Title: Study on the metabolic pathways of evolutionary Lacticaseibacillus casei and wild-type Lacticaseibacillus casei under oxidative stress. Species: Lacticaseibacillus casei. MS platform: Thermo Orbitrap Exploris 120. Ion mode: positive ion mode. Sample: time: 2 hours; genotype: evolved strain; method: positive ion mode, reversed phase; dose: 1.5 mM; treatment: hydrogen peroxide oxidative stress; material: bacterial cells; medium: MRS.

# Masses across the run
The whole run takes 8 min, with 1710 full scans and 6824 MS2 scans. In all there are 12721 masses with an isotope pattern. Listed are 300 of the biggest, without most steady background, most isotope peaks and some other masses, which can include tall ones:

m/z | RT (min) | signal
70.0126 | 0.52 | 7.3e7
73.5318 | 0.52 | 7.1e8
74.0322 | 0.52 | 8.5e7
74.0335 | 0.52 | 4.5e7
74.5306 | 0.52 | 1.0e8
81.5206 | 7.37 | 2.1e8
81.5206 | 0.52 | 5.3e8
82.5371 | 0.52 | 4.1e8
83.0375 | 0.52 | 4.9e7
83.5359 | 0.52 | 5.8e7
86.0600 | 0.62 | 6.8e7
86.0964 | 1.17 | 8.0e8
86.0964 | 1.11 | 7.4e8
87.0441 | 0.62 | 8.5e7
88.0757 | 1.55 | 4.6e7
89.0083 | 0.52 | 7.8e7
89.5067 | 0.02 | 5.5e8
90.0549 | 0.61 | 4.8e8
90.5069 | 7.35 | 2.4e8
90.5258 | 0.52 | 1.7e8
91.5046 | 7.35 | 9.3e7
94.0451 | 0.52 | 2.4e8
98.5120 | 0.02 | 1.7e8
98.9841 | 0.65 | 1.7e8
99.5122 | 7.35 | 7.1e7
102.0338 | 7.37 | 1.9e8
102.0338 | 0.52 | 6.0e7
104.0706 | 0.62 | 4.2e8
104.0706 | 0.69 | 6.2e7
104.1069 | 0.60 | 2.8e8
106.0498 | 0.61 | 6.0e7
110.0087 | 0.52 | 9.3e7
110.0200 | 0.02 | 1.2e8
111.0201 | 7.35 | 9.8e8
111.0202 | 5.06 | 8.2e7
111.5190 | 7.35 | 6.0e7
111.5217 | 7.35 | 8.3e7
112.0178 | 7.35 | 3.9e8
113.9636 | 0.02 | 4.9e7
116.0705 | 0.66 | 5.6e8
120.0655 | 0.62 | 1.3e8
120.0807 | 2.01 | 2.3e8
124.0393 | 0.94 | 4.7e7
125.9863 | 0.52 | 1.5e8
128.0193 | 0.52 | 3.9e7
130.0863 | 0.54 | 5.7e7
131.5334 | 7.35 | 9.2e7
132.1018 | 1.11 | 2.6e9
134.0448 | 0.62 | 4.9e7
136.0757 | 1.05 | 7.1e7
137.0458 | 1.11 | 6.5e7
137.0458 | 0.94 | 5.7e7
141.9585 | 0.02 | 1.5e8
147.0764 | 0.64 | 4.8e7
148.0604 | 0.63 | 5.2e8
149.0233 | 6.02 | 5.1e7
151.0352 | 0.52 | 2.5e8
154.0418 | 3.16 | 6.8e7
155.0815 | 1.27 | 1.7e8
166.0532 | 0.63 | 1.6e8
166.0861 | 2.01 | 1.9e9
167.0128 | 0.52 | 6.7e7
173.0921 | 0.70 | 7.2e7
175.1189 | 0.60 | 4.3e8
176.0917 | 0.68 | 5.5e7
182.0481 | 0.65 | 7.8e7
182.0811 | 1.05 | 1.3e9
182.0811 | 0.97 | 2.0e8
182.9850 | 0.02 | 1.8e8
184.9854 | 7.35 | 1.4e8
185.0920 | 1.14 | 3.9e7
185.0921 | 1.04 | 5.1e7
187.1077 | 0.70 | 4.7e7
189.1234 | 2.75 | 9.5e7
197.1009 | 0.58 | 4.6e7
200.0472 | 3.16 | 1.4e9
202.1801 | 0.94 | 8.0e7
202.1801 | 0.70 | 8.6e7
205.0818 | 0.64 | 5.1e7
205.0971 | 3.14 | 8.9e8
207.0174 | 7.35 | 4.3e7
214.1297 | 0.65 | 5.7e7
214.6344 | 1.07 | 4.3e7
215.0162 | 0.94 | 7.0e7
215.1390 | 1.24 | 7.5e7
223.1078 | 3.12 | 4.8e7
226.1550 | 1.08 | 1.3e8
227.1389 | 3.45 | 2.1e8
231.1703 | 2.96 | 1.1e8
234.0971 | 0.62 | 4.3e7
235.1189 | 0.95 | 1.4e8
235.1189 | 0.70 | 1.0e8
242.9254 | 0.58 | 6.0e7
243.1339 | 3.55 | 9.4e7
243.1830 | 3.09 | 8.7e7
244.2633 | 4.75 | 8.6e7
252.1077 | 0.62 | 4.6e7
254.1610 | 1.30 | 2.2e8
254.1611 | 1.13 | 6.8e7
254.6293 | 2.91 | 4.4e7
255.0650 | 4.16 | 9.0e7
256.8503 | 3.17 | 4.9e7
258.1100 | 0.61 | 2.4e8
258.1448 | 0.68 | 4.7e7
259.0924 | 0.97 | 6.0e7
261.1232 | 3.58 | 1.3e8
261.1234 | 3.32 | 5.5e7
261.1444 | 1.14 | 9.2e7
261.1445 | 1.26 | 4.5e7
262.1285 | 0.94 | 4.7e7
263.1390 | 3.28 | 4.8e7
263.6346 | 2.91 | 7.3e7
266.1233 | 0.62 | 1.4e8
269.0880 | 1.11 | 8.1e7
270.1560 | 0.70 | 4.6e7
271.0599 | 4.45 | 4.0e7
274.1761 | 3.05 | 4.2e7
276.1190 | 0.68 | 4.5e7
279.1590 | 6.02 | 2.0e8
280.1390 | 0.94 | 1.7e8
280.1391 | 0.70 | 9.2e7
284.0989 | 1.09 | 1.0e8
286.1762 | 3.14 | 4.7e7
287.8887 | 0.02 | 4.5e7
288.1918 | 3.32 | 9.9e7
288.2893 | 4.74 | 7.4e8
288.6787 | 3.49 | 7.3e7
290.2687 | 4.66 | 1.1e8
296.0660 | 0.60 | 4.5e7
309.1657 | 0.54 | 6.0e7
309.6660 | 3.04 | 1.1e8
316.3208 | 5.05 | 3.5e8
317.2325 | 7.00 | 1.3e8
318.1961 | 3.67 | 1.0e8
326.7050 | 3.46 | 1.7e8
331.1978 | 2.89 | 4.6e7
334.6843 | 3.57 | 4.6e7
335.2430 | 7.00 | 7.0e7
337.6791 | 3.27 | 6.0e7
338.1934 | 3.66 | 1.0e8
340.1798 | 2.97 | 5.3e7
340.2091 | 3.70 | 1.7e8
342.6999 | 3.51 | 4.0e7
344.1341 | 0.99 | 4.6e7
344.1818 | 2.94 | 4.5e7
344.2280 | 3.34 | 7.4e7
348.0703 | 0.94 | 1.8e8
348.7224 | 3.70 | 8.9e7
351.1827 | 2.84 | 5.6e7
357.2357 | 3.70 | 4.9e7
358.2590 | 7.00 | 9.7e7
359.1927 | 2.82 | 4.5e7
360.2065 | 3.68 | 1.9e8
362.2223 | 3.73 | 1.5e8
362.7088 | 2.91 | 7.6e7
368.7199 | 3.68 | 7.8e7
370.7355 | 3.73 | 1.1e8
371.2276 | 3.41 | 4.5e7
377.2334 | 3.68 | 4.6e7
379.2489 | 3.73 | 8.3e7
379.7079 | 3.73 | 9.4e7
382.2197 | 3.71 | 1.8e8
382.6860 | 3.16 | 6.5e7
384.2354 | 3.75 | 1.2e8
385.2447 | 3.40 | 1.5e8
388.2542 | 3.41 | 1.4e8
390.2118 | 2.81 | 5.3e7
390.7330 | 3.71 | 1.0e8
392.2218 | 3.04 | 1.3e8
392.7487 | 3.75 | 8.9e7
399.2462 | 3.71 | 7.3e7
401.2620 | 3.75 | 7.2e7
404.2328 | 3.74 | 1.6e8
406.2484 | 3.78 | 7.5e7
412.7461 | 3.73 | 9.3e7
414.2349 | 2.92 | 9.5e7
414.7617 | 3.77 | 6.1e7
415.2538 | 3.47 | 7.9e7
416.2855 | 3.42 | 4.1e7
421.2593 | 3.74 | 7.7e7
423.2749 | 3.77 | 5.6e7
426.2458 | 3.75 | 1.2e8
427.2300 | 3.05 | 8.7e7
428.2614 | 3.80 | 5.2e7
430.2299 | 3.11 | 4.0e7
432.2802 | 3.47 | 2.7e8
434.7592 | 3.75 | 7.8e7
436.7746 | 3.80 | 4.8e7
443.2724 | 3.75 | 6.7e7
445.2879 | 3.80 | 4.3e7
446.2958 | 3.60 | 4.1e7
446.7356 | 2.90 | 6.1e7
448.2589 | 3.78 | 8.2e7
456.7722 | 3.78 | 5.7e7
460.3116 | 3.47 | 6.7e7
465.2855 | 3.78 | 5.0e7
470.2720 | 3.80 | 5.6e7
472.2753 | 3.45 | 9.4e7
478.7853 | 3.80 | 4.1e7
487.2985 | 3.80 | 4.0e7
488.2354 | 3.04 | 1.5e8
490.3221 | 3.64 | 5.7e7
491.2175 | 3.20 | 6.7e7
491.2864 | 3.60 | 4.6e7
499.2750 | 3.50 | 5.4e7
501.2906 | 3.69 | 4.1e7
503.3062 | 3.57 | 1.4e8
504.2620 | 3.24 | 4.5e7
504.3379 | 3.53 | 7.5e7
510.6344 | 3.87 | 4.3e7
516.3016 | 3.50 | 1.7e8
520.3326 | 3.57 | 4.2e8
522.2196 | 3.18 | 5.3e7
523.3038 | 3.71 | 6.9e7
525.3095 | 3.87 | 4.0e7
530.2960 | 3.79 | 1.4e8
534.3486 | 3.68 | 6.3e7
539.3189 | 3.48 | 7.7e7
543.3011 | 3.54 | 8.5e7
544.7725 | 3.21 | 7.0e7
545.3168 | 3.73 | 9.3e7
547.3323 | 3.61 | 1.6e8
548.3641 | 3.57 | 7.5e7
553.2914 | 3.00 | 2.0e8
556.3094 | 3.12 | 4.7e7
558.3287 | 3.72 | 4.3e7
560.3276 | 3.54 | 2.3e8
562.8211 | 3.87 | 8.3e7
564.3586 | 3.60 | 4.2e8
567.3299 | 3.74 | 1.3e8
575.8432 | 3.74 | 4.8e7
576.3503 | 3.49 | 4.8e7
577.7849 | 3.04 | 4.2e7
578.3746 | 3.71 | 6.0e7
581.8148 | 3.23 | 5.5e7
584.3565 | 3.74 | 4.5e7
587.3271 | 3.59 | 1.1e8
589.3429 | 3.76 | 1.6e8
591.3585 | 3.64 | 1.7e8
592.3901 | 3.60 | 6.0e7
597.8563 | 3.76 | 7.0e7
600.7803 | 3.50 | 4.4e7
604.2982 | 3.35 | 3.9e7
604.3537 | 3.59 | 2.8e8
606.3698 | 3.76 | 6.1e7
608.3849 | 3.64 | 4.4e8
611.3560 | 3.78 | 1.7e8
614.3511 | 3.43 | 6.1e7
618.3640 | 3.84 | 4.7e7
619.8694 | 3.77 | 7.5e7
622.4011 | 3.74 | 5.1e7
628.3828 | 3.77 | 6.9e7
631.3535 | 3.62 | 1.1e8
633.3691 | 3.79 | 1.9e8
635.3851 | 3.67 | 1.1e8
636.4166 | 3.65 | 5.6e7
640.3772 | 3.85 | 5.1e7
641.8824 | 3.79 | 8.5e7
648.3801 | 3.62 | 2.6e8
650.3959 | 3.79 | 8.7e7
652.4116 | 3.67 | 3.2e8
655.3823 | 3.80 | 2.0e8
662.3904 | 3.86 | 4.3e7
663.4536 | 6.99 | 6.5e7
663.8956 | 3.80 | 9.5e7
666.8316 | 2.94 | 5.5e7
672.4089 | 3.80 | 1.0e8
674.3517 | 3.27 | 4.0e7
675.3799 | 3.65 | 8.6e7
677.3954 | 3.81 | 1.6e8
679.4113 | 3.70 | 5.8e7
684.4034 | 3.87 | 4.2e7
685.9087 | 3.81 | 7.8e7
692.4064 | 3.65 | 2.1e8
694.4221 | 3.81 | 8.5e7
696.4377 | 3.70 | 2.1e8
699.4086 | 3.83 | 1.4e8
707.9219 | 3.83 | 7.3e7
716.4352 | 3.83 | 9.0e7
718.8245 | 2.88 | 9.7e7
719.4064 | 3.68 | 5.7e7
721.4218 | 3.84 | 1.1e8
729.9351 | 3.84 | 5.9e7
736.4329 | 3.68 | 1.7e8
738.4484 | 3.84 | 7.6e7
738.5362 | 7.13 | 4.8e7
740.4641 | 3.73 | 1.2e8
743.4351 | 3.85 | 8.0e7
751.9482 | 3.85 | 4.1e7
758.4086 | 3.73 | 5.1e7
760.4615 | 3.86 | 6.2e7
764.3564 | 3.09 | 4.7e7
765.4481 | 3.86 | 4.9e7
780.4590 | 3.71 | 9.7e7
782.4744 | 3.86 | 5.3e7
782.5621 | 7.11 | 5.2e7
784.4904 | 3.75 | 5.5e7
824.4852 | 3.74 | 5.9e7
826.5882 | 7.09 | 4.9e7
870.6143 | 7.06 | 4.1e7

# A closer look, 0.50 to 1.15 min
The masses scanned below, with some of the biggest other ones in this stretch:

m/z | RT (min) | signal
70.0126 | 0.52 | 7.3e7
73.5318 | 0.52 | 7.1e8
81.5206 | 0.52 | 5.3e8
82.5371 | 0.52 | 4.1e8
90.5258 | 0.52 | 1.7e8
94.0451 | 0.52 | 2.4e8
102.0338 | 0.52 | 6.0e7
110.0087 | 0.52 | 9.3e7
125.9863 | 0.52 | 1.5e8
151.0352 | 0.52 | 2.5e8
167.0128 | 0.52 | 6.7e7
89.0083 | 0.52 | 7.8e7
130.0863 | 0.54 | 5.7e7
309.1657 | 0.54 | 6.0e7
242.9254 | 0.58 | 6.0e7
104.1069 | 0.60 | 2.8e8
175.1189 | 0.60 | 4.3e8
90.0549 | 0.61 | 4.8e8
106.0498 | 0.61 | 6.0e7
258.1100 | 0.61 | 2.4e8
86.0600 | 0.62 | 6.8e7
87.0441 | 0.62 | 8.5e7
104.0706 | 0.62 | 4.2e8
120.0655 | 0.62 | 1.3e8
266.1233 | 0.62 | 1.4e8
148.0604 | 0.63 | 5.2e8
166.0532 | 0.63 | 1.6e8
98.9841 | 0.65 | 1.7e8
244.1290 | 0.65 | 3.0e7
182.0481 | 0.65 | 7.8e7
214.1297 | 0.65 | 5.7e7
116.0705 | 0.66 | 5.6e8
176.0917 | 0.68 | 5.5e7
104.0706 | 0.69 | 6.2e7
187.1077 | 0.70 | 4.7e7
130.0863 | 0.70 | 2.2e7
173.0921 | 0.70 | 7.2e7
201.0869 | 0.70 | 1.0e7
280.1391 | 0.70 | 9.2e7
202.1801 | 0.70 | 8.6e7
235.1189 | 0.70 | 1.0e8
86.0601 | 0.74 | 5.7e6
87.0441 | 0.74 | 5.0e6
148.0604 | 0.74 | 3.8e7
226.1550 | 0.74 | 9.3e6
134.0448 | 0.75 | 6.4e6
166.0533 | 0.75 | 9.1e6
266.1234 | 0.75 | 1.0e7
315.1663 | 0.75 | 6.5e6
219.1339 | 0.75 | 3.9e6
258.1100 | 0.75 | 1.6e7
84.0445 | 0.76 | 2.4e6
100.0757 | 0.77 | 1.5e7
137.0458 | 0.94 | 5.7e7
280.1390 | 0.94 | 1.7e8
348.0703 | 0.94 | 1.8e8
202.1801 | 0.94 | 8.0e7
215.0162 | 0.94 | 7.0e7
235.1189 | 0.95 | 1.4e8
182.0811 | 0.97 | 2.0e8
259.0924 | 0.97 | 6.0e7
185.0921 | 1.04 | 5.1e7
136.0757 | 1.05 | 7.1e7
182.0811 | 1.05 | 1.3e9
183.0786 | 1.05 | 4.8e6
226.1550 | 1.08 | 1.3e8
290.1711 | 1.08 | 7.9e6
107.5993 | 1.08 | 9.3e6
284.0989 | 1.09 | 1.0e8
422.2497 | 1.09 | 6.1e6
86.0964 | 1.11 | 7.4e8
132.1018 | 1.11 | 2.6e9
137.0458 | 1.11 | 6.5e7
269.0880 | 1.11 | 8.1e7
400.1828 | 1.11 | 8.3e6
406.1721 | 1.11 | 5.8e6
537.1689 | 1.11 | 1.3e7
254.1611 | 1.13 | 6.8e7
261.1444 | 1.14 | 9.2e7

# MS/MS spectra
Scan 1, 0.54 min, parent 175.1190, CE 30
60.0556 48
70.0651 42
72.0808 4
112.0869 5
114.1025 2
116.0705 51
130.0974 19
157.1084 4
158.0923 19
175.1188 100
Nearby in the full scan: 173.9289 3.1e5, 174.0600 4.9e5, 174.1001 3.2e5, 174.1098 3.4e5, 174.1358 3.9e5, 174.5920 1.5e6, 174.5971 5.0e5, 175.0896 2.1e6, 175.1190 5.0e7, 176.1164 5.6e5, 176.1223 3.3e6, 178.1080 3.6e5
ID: Arginine, C6H14N4O2, [M+H]+, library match (level 2). SMILES OC(=O)C(N)CCCNC(=N)N.
Assigned peaks: 175.1188: precursor; 158.0923: C6H12N3O2+ (loss of NH3); 157.1084: C6H13N4O+ (loss of H2O); 130.0974: C5H12N3O+ (loss of CH3NO); 116.0705: C5H10NO2+ (loss of CH5N3); 114.1025: C5H12N3+ (loss of CH3NO2); 112.0869: C5H10N3+ (loss of CH5NO2); 72.0808: C4H10N+ (loss of C2H5N3O2); 70.0651: C4H8N+ (loss of C2H7N3O2)

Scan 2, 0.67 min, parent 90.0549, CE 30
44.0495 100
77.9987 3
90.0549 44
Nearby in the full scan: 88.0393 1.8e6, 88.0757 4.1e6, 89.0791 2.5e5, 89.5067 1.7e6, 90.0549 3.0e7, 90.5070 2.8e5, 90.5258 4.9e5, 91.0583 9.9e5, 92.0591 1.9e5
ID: Ion C3H8NO2+, likely [M+H]+ of C3H7NO2; structure open. Confidence 1.00.
Possible structures for C3H7NO2 [M+H]+ (probability): Alanine, CC(N)C(=O)O, p=0.14; Sarcosine, CNCC(=O)O, p=0.12; something else, p=0.74
Assigned peaks: 90.0549: precursor; 44.0495: C2H6N+ (loss of CH2O2)

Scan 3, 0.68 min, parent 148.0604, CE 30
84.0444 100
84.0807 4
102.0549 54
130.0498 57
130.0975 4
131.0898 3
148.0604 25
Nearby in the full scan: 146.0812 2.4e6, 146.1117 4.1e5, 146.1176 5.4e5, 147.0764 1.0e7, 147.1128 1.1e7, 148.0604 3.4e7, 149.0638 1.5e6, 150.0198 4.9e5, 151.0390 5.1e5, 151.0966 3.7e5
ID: Ion formula C5H10NO4+; adduct and structure open. Confidence 1.00. Class: Carboxylic acids and derivatives. May be an in-source fragment.
Assigned peaks: 148.0604: precursor; 130.0498: C5H8NO3+ (loss of H2O); 102.0549: C4H8NO2+ (loss of CH2O2); 84.0444: C4H6NO+ (loss of CH2O2 + H2O)

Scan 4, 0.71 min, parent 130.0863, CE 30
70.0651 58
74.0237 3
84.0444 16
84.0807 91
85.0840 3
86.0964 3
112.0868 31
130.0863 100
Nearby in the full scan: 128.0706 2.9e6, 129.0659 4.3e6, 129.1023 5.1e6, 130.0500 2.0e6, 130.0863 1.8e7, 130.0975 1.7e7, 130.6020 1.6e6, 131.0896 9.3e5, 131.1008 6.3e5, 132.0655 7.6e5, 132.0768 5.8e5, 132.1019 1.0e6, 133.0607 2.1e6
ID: Ion C6H12NO2+, likely [M+H]+ of C6H11NO2; structure open. Confidence 0.93. Class: Carboxylic acids and derivatives.
Possible structures for C6H11NO2 [M+H]+ (probability): Pipecolic acid, O=C(O)C1CCCCN1, p=0.29; something else, p=0.71
Assigned peaks: 130.0863: precursor; 84.0807: C5H10N+ (loss of CH2O2); 84.0444: C4H6NO+ (loss of C2H6O); 70.0651: C4H8N+ (loss of C2H4O2)

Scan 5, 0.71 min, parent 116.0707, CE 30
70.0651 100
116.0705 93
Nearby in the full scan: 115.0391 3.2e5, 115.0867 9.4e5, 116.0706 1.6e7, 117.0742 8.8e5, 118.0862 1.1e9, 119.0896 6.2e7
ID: Ion formula C5H10NO2+; adduct and structure open. Confidence 1.00. Class: Carboxylic acids and derivatives. May be an in-source fragment.
Assigned peaks: 116.0705: precursor; 70.0651: C4H8N+ (loss of CH2O2)

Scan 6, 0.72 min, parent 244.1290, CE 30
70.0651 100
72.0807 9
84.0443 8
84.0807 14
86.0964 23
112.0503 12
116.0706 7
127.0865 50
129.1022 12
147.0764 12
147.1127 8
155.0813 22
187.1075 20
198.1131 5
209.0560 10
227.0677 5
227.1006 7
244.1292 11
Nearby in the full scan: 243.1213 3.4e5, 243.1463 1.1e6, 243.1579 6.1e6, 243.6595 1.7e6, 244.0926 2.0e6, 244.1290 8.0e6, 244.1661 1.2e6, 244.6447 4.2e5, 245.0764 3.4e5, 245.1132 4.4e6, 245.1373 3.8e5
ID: Ion formula C10H18N3O4+; adduct and structure open. Confidence 1.00.
Assigned peaks: 244.1292: precursor; 187.1075: C8H15N2O3+ (loss of C2H3NO); 155.0813: C7H11N2O2+ (loss of C3H7NO2); 147.1127: C6H15N2O2+ (loss of C4H3NO2); 147.0764: C5H11N2O3+ (loss of C5H7NO); 129.1022: C6H13N2O+ (loss of C4H5NO3); 127.0865: C6H11N2O+ (loss of C4H7NO3); 116.0706: C5H10NO2+ (loss of C5H8N2O2); 112.0503: C4H6N3O+ (loss of C6H12O3); 86.0964: C5H12N+ (loss of C5H6N2O4); 84.0807: C5H10N+ (loss of C5H8N2O4); 84.0443: C4H6NO+ (loss of C6H12N2O3); 72.0807: C4H10N+ (loss of C6H8N2O4); 70.0651: C4H8N+ (loss of C6H10N2O4)

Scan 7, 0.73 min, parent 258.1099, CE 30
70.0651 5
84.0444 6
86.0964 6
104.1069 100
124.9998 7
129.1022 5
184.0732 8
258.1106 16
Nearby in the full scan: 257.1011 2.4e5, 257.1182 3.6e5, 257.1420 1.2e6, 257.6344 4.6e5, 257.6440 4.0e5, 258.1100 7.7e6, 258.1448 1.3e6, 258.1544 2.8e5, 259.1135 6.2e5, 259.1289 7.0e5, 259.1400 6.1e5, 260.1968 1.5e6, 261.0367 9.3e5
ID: [M+H]+ of Glycero-3-phosphocholine (C8H20NO6P); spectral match. C[N+](C)(C)CCOP(=O)([O-])OCC(O)CO.
Assigned peaks: 258.1106: precursor; 184.0732: C5H15NO4P+ (loss of C3H6O2); 124.9998: C2H6O4P+ (loss of C6H15NO2); 104.1069: C5H14NO+ (loss of C3H7O5P); 86.0964: C5H12N+ (loss of C3H9O6P)

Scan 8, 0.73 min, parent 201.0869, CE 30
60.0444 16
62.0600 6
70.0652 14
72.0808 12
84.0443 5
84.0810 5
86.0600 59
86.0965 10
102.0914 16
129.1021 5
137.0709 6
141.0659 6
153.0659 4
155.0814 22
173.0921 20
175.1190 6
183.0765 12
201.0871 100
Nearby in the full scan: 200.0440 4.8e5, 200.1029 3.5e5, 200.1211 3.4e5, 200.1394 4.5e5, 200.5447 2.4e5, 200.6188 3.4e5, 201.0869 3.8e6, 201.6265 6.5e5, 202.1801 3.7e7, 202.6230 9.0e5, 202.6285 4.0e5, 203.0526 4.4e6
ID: Ion formula C8H13N2O4+; adduct and structure open. Confidence 1.00. Class: Carboxylic acids and derivatives.
Assigned peaks: 201.0871: precursor; 183.0765: C8H11N2O3+ (loss of H2O); 173.0921: C7H13N2O3+ (loss of CO); 155.0814: C7H11N2O2+ (loss of CH2O2); 153.0659: C7H9N2O2+ (loss of CH4O2); 141.0659: C6H9N2O2+ (loss of C2H4O2); 137.0709: C7H9N2O+ (loss of CH2O2 + H2O); 129.1021: C6H13N2O+ (loss of C2O3); 102.0914: C5H12NO+ (loss of C3HNO3); 86.0965: C5H12N+ (loss of C3HNO4); 86.0600: C4H8NO+ (loss of C4H5NO3); 84.0810: C5H10N+ (loss of C3H3NO4); 84.0443: C4H6NO+ (loss of C4H7NO3); 72.0808: C4H10N+ (loss of C4H3NO4); 70.0652: C4H8N+ (loss of C4H5NO4); 62.0600: C2H8NO+ (loss of C6H5NO3); 60.0444: C2H6NO+ (loss of C6H7NO3)

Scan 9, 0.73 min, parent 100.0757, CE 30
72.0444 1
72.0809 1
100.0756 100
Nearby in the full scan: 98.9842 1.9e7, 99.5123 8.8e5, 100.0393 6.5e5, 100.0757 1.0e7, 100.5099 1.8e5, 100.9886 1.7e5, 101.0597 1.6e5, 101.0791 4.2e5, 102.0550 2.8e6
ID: Ion formula C5H10NO+; adduct and structure open. Confidence 0.99.
Assigned peaks: 100.0756: precursor; 72.0809: C4H10N+ (loss of CO); 72.0444: C3H6NO+ (loss of C2H4)

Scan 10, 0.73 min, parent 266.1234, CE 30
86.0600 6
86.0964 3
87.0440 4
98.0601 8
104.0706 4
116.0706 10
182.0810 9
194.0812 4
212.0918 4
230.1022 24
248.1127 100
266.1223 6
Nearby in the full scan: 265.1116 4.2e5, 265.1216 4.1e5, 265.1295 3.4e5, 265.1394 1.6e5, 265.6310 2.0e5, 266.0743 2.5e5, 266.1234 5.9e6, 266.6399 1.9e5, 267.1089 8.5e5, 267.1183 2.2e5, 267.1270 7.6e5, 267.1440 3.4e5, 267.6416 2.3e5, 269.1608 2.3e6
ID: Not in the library, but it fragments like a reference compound (O=CC(NCC(O)CO)C(O)C(O)C(O)CO) offset by +12.0000 = +C. (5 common, 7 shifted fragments) So [M+H]+ of C10H19NO7. Treat the relationship as a lead only.
Assigned peaks: 266.1223: precursor; 248.1127: C10H18NO6+ (loss of H2O); 230.1022: C10H16NO5+ (loss of 2 H2O); 212.0918: C10H14NO4+ (loss of 3 H2O); 194.0812: C10H12NO3+; 182.0810: C9H12NO3+; 116.0706: C5H10NO2+ (loss of C5H10O5); 104.0706: C4H10NO2+ (loss of C6H10O5); 98.0601: C5H8NO+ (loss of C5H12O6); 86.0600: C4H8NO+ (loss of C6H12O6)

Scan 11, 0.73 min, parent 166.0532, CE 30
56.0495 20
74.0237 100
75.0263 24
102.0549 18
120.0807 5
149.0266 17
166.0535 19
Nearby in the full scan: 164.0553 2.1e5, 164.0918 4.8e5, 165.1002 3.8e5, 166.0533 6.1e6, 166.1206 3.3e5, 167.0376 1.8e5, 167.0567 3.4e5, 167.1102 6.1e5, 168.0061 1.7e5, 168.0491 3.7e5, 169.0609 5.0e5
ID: Level 2: Methionine sulfoxide | C5H11NO3S | [M+H]+ | CS(=O)CCC(N)C(=O)O.
Assigned peaks: 166.0535: precursor; 149.0266: C5H9O3S+ (loss of NH3); 102.0549: C4H8NO2+ (loss of CH4OS); 74.0237: C2H4NO2+ (loss of C3H8OS); 56.0495: C3H6N+ (loss of C2H6O3S)

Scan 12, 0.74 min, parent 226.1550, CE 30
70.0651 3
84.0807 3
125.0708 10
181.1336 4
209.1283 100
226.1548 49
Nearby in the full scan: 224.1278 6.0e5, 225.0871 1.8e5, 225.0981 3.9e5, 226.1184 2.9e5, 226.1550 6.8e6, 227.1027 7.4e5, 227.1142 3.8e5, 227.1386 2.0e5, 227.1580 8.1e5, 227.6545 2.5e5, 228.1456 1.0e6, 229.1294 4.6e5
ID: Ion C11H20N3O2+, likely [M+H]+ of C11H19N3O2; structure open. Confidence 0.98. Class: Carboxylic acids and derivatives.
Possible structures for C11H19N3O2 [M+H]+ (probability): NCCCCC1NC(=O)C2CCCN2C1=O, p=0.40; something else, p=0.60
Assigned peaks: 226.1548: precursor; 209.1283: C11H17N2O2+ (loss of NH3); 181.1336: C10H17N2O+ (loss of CH3NO); 125.0708: C6H9N2O+ (loss of C5H11NO)

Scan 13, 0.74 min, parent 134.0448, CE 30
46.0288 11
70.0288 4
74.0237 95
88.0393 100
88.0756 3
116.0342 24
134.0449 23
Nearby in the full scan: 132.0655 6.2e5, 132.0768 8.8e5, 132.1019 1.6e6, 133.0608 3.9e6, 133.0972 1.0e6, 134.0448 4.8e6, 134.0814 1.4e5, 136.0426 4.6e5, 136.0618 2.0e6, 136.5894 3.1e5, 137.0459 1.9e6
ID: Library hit: Aspartic acid; C4H7NO4; [M+H]+; NC(CC(=O)O)C(=O)O.
Assigned peaks: 134.0449: precursor; 116.0342: C4H6NO3+ (loss of H2O); 88.0393: C3H6NO2+ (loss of CH2O2); 74.0237: C2H4NO2+ (loss of C2H4O2); 70.0288: C3H4NO+ (loss of CH2O2 + H2O); 46.0288: CH4NO+ (loss of C3H4O3)

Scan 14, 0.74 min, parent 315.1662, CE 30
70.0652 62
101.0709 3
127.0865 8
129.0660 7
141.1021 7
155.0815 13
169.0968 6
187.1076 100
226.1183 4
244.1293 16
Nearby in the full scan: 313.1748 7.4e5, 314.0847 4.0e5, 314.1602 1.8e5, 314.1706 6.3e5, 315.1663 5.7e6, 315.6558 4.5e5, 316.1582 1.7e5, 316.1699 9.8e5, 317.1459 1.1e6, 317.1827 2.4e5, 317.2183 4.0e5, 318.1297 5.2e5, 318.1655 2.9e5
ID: Ion C13H23N4O5+, likely [M+H]+ of C13H22N4O5; structure open. Confidence 0.97.
Possible structures for C13H22N4O5 [M+H]+ (probability): CC(N)C(=O)NCC(=O)N1CCCC1C(=O)NC(C)C(=O)O (in silico), p=0.21; something else, p=0.79
Assigned peaks: 244.1293: C10H18N3O4+ (loss of C3H5NO); 226.1183: C10H16N3O3+ (loss of C3H7NO2); 187.1076: C8H15N2O3+ (loss of C5H8N2O2); 169.0968: C8H13N2O2+ (loss of C5H10N2O3); 155.0815: C7H11N2O2+ (loss of C6H12N2O3); 141.1021: C7H13N2O+ (loss of C6H10N2O4); 129.0660: C5H9N2O2+ (loss of C8H14N2O3); 127.0865: C6H11N2O+ (loss of C7H12N2O4); 70.0652: C4H8N+

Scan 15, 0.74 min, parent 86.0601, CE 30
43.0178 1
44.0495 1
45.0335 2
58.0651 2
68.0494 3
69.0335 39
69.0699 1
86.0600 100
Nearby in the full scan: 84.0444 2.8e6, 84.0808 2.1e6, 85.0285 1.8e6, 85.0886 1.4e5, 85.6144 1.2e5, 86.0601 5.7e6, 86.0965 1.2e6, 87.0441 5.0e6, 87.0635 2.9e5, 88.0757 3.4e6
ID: Ion formula C4H8NO+; adduct and structure open. May be an in-source fragment. Confidence 1.00.
Assigned peaks: 86.0600: precursor; 69.0335: C4H5O+ (loss of NH3); 68.0494: C4H6N+ (loss of H2O); 58.0651: C3H8N+ (loss of CO); 45.0335: C2H5O+ (loss of C2H3N)

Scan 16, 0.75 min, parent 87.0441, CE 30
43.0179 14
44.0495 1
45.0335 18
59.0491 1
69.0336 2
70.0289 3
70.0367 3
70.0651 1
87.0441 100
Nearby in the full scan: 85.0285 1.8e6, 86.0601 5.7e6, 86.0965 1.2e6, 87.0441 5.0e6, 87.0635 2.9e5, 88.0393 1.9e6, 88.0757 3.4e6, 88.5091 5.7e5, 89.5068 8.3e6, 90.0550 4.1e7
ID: Ion formula C4H7O2+; adduct and structure open. Confidence 0.98.
Assigned peaks: 87.0441: precursor; 69.0336: C4H5O+ (loss of H2O); 59.0491: C3H7O+ (loss of CO); 45.0335: C2H5O+ (loss of C2H2O); 43.0179: C2H3O+ (loss of C2H4O)

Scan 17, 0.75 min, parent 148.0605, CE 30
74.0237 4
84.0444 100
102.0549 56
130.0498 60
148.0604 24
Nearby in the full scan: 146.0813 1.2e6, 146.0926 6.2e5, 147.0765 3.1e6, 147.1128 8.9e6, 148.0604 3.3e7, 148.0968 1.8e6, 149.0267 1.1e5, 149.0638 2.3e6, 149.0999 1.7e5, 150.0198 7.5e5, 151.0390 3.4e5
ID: Putatively glutamic acid (C5H9NO4, [M+H]+): NC(CCC(=O)O)C(=O)O.
Assigned peaks: 148.0604: precursor; 130.0498: C5H8NO3+ (loss of H2O); 102.0549: C4H8NO2+ (loss of CH2O2); 84.0444: C4H6NO+ (loss of CH2O2 + H2O)

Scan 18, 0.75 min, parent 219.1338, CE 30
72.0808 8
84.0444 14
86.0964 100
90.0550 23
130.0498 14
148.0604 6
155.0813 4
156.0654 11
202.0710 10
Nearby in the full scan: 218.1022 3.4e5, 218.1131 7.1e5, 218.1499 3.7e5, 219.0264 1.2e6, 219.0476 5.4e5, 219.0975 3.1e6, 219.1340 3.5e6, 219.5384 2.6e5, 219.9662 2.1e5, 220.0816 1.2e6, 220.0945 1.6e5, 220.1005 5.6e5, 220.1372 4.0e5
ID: Ion C9H19N2O4+, likely [M+H]+ of C9H18N2O4; structure open. Confidence 0.96.
Possible structures for C9H18N2O4 [M+H]+ (probability): isoleucylserine, CCC(C)C(N)C(=O)NC(CO)C(=O)O, p=0.19; something else, p=0.81
Assigned peaks: 156.0654: C7H10NO3+; 155.0813: C7H11N2O2+; 148.0604: C5H10NO4+ (loss of C4H9N); 130.0498: C5H8NO3+ (loss of C4H11NO); 90.0550: C3H8NO2+ (loss of C6H11NO2); 86.0964: C5H12N+ (loss of C4H7NO4); 84.0444: C4H6NO+ (loss of C5H13NO3); 72.0808: C4H10N+ (loss of C5H9NO4)

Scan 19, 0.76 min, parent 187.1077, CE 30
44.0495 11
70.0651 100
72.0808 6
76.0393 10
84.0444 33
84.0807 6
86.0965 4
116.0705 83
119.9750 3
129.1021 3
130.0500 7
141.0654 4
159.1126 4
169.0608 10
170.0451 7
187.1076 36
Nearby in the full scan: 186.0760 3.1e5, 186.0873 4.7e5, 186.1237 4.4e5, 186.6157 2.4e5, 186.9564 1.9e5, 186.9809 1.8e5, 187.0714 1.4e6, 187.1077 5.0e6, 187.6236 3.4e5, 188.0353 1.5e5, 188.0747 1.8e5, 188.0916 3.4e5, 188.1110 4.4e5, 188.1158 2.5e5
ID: Ion formula C8H15N2O3+; adduct and structure open. Confidence 1.00.
Assigned peaks: 187.1076: precursor; 141.0654: C6H9N2O2+ (loss of C2H6O); 130.0500: C5H8NO3+ (loss of C3H7N); 116.0705: C5H10NO2+ (loss of C3H5NO); 84.0807: C5H10N+ (loss of C3H5NO3); 84.0444: C4H6NO+ (loss of C4H9NO2); 76.0393: C2H6NO2+ (loss of C6H9NO); 72.0808: C4H10N+ (loss of C4H5NO3); 70.0651: C4H8N+ (loss of C4H7NO3); 44.0495: C2H6N+ (loss of C6H9NO3)

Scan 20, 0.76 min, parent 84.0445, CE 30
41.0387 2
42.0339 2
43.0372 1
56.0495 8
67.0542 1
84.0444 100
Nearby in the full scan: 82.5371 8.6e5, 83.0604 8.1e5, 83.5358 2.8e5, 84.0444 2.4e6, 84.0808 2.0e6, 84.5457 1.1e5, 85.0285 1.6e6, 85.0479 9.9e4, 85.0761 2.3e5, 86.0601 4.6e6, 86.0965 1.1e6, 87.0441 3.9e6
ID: Ion formula C4H6NO+; adduct and structure open. May be an in-source fragment. Confidence 1.00.
Assigned peaks: 84.0444: precursor; 56.0495: C3H6N+ (loss of CO); 42.0339: C2H4N+ (loss of C2H2O); 41.0387: C3H5+ (loss of HNCO)

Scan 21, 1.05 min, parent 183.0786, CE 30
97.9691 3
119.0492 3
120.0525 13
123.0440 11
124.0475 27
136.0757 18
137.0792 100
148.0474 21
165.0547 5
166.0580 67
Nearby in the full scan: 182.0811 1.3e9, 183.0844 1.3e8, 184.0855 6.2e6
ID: Unassigned. The spectrum may be mixed.

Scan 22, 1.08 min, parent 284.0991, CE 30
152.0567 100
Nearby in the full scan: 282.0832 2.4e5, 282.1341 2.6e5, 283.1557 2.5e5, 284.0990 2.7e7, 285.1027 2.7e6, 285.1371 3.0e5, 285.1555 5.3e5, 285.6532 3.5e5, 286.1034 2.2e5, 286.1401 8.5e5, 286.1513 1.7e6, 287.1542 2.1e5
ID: Ion C10H14N5O5+, likely [M+H]+ of C10H13N5O5; structure open. This scan alone may not settle the call. Confidence 0.71.
Possible structures for C10H13N5O5 [M+H]+ (probability): Guanosine, Nc1nc2c(ncn2C2OC(CO)C(O)C2O)c(=O)[nH]1, p=0.22; something else, p=0.78
Assigned peaks: 152.0567: C5H6N5O+ (loss of C5H8O4)

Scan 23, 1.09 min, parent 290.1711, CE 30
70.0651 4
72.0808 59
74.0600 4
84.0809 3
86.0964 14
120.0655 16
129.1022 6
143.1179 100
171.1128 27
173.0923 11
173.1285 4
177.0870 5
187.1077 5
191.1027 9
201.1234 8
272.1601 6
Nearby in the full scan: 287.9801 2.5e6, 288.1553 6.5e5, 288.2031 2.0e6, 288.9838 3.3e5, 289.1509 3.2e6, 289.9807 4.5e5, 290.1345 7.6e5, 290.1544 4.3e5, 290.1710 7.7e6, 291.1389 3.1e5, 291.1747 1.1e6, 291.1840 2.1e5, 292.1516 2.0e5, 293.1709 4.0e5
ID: [M+H]+ of C12H23N3O5; a weak lead is Val-Ala-Thr, CC(NC(=O)C(N)C(C)C)C(=O)NC(C(=O)O)C(C)O or something close to it. Confidence 0.56.
Assigned peaks: 272.1601: C12H22N3O4+ (loss of H2O); 201.1234: C9H17N2O3+ (loss of C3H7NO2); 191.1027: C7H15N2O4+ (loss of C5H9NO); 187.1077: C8H15N2O3+ (loss of C4H9NO2); 177.0870: C6H13N2O4+ (loss of C6H11NO); 173.0923: C7H13N2O3+ (loss of C5H11NO2); 171.1128: C8H15N2O2+ (loss of C4H9NO3); 143.1179: C7H15N2O+ (loss of C5H9NO4); 129.1022: C6H13N2O+ (loss of C6H11NO4); 120.0655: C4H10NO3+ (loss of C8H14N2O2); 86.0964: C5H12N+; 74.0600: C3H8NO+; 72.0808: C4H10N+

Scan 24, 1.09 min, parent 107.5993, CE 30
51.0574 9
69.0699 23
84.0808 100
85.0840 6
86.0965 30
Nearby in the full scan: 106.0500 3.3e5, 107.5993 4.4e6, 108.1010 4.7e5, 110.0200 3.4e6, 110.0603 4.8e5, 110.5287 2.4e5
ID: No confident match or formula.

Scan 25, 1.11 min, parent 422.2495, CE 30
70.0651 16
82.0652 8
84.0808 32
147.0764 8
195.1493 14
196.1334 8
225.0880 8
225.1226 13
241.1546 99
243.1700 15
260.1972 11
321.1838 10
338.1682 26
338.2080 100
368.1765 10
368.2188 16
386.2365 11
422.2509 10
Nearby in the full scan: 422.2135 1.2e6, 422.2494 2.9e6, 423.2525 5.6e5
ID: Formula C18H35N3O8 ([M+H]+), rings plus double bonds: 3. No structure assigned.
Assigned peaks: 422.2509: precursor; 368.2188: C18H30N3O5+ (loss of 3 H2O); 338.2080: C17H28N3O4+; 260.1972: C12H26N3O3+ (loss of C6H10O5); 243.1700: C12H23N2O3+ (loss of C6H13NO5); 241.1546: C12H21N2O3+ (loss of C6H15NO5); 225.1226: C11H17N2O3+; 196.1334: C11H18NO2+; 195.1493: C11H19N2O+; 147.0764: C5H11N2O3+; 84.0808: C5H10N+; 82.0652: C5H8N+; 70.0651: C4H8N+

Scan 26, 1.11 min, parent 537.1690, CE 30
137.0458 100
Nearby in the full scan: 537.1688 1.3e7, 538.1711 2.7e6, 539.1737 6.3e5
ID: Ion formula probably C20H25N8O10+. This scan alone may not settle the call. Confidence 0.78.
Assigned peaks: 137.0458: C5H5N4O+

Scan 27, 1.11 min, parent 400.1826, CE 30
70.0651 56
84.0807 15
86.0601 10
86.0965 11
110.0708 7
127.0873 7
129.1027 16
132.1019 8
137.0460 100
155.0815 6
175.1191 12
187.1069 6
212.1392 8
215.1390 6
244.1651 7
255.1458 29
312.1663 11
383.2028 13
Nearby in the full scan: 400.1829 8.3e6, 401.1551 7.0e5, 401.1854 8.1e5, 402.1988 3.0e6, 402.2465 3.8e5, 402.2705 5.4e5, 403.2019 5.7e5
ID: By mass alone: 155.0815 C7H11N2O2+, 137.0460 C5H5N4O+, 132.1019 C6H14NO2+, 110.0708 C5H8N3+, 86.0965 C5H12N+, 86.0601 C4H8NO+, 84.0807 C5H10N+, 70.0651 C4H8N+. Often a marker: 70.0651 (proline immonium); isomers are possible. Tentative formulas, best first: C16H26N5O7+, score 0.26.

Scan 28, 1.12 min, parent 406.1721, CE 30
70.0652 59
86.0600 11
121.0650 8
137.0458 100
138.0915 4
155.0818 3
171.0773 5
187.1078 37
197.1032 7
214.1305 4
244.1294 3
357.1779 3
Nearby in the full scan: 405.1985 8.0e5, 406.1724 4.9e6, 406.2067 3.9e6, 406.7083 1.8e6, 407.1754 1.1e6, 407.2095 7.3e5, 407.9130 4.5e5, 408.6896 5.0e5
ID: By mass alone: 137.0458 C5H5N4O+, 121.0650 C8H9O+, 86.0600 C4H8NO+, 70.0652 C4H8N+. Often a marker: 70.0652 (proline immonium); isomers are possible. Tentative formulas, best first: C18H24N5O6+, score 0.50. The spectrum may be mixed.

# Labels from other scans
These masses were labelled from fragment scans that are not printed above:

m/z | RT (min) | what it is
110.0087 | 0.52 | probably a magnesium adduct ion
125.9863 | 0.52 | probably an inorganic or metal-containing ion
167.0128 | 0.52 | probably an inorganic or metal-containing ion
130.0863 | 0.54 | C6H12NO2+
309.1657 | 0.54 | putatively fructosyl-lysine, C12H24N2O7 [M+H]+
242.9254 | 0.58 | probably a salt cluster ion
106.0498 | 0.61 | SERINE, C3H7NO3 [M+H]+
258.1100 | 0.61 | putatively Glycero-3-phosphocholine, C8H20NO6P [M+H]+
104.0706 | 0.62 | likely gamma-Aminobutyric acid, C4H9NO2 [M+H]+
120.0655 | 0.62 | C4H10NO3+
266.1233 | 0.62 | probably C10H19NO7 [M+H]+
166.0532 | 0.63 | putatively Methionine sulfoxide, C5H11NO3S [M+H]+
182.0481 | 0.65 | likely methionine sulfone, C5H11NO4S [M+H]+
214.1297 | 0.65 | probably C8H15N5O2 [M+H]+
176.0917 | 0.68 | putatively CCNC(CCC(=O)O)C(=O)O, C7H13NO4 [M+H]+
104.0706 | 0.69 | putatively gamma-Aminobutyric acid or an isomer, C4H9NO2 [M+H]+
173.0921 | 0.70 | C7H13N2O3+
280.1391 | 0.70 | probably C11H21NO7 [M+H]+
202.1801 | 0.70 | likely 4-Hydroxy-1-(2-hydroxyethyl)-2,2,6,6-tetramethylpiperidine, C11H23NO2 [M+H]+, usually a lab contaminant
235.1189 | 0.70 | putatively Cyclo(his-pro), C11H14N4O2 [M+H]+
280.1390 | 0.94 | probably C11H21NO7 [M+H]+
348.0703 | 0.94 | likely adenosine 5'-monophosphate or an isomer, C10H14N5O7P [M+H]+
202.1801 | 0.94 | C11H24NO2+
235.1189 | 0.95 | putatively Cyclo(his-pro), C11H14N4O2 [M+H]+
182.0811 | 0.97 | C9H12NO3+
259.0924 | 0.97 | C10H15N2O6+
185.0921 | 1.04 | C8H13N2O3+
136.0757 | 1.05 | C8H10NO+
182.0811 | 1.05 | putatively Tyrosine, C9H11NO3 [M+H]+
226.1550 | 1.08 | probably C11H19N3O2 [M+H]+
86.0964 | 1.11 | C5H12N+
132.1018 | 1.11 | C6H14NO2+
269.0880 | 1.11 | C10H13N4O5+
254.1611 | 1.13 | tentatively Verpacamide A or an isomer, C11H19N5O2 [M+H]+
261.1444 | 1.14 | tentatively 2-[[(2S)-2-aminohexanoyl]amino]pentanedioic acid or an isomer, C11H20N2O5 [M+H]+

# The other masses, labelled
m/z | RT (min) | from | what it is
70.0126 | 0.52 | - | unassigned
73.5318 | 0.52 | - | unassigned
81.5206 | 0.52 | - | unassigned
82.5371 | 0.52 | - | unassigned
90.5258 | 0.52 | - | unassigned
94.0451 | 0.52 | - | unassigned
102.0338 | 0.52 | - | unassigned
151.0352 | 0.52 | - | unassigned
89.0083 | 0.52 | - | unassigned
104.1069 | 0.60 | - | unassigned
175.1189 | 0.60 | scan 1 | putatively Arginine, C6H14N4O2 [M+H]+
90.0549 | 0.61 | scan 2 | probably C3H7NO2 [M+H]+
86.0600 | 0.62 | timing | probably [M+H-H2O]+ of the molecule that gives 104.0706 (likely gamma-Aminobutyric acid)
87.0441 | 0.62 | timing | probably [M+H-NH3]+ of the molecule that gives 104.0706 (likely gamma-Aminobutyric acid)
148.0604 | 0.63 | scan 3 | C5H10NO4+
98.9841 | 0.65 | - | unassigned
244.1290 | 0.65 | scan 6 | C10H18N3O4+
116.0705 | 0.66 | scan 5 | C5H10NO2+
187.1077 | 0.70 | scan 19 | C8H15N2O3+
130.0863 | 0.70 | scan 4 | probably C6H11NO2 [M+H]+
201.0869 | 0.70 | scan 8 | C8H13N2O4+
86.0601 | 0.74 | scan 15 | C4H8NO+
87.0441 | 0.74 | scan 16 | C4H7O2+
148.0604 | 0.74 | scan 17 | putatively glutamic acid, C5H9NO4 [M+H]+
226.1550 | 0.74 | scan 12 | probably C11H19N3O2 [M+H]+
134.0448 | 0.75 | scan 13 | putatively Aspartic acid, C4H7NO4 [M+H]+
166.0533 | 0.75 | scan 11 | putatively Methionine sulfoxide, C5H11NO3S [M+H]+
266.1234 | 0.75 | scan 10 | probably C10H19NO7 [M+H]+
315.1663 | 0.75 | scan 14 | probably C13H22N4O5 [M+H]+
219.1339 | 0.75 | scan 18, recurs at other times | probably C9H18N2O4 [M+H]+ (perhaps background, or a peak's tail)
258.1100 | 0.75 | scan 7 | putatively Glycero-3-phosphocholine, C8H20NO6P [M+H]+
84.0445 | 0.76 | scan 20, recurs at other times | C4H6NO+ (perhaps background, or a peak's tail)
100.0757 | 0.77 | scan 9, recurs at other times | C5H10NO+ (perhaps background, or a peak's tail)
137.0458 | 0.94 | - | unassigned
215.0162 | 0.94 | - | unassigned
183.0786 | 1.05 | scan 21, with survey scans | probably an isotope peak of 182.0811
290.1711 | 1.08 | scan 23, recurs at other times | tentatively Val-Ala-Thr or an isomer, C12H23N3O5 [M+H]+ (perhaps background, or a peak's tail)
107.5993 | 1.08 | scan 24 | unassigned
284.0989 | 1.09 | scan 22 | probably C10H13N5O5 [M+H]+
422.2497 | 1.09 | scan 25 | probably C18H35N3O8 [M+H]+
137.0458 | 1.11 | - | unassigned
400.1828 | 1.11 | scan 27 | unassigned
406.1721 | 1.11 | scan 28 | unassigned
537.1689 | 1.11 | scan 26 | tentatively C20H25N8O10+

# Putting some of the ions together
- At 0.62 min, 3 masses probably come from one molecule, likely gamma-Aminobutyric acid (C4H9NO2): 104.0706 [M+H]+, 86.0600 [M+H-H2O]+ and 87.0441 [M+H-NH3]+.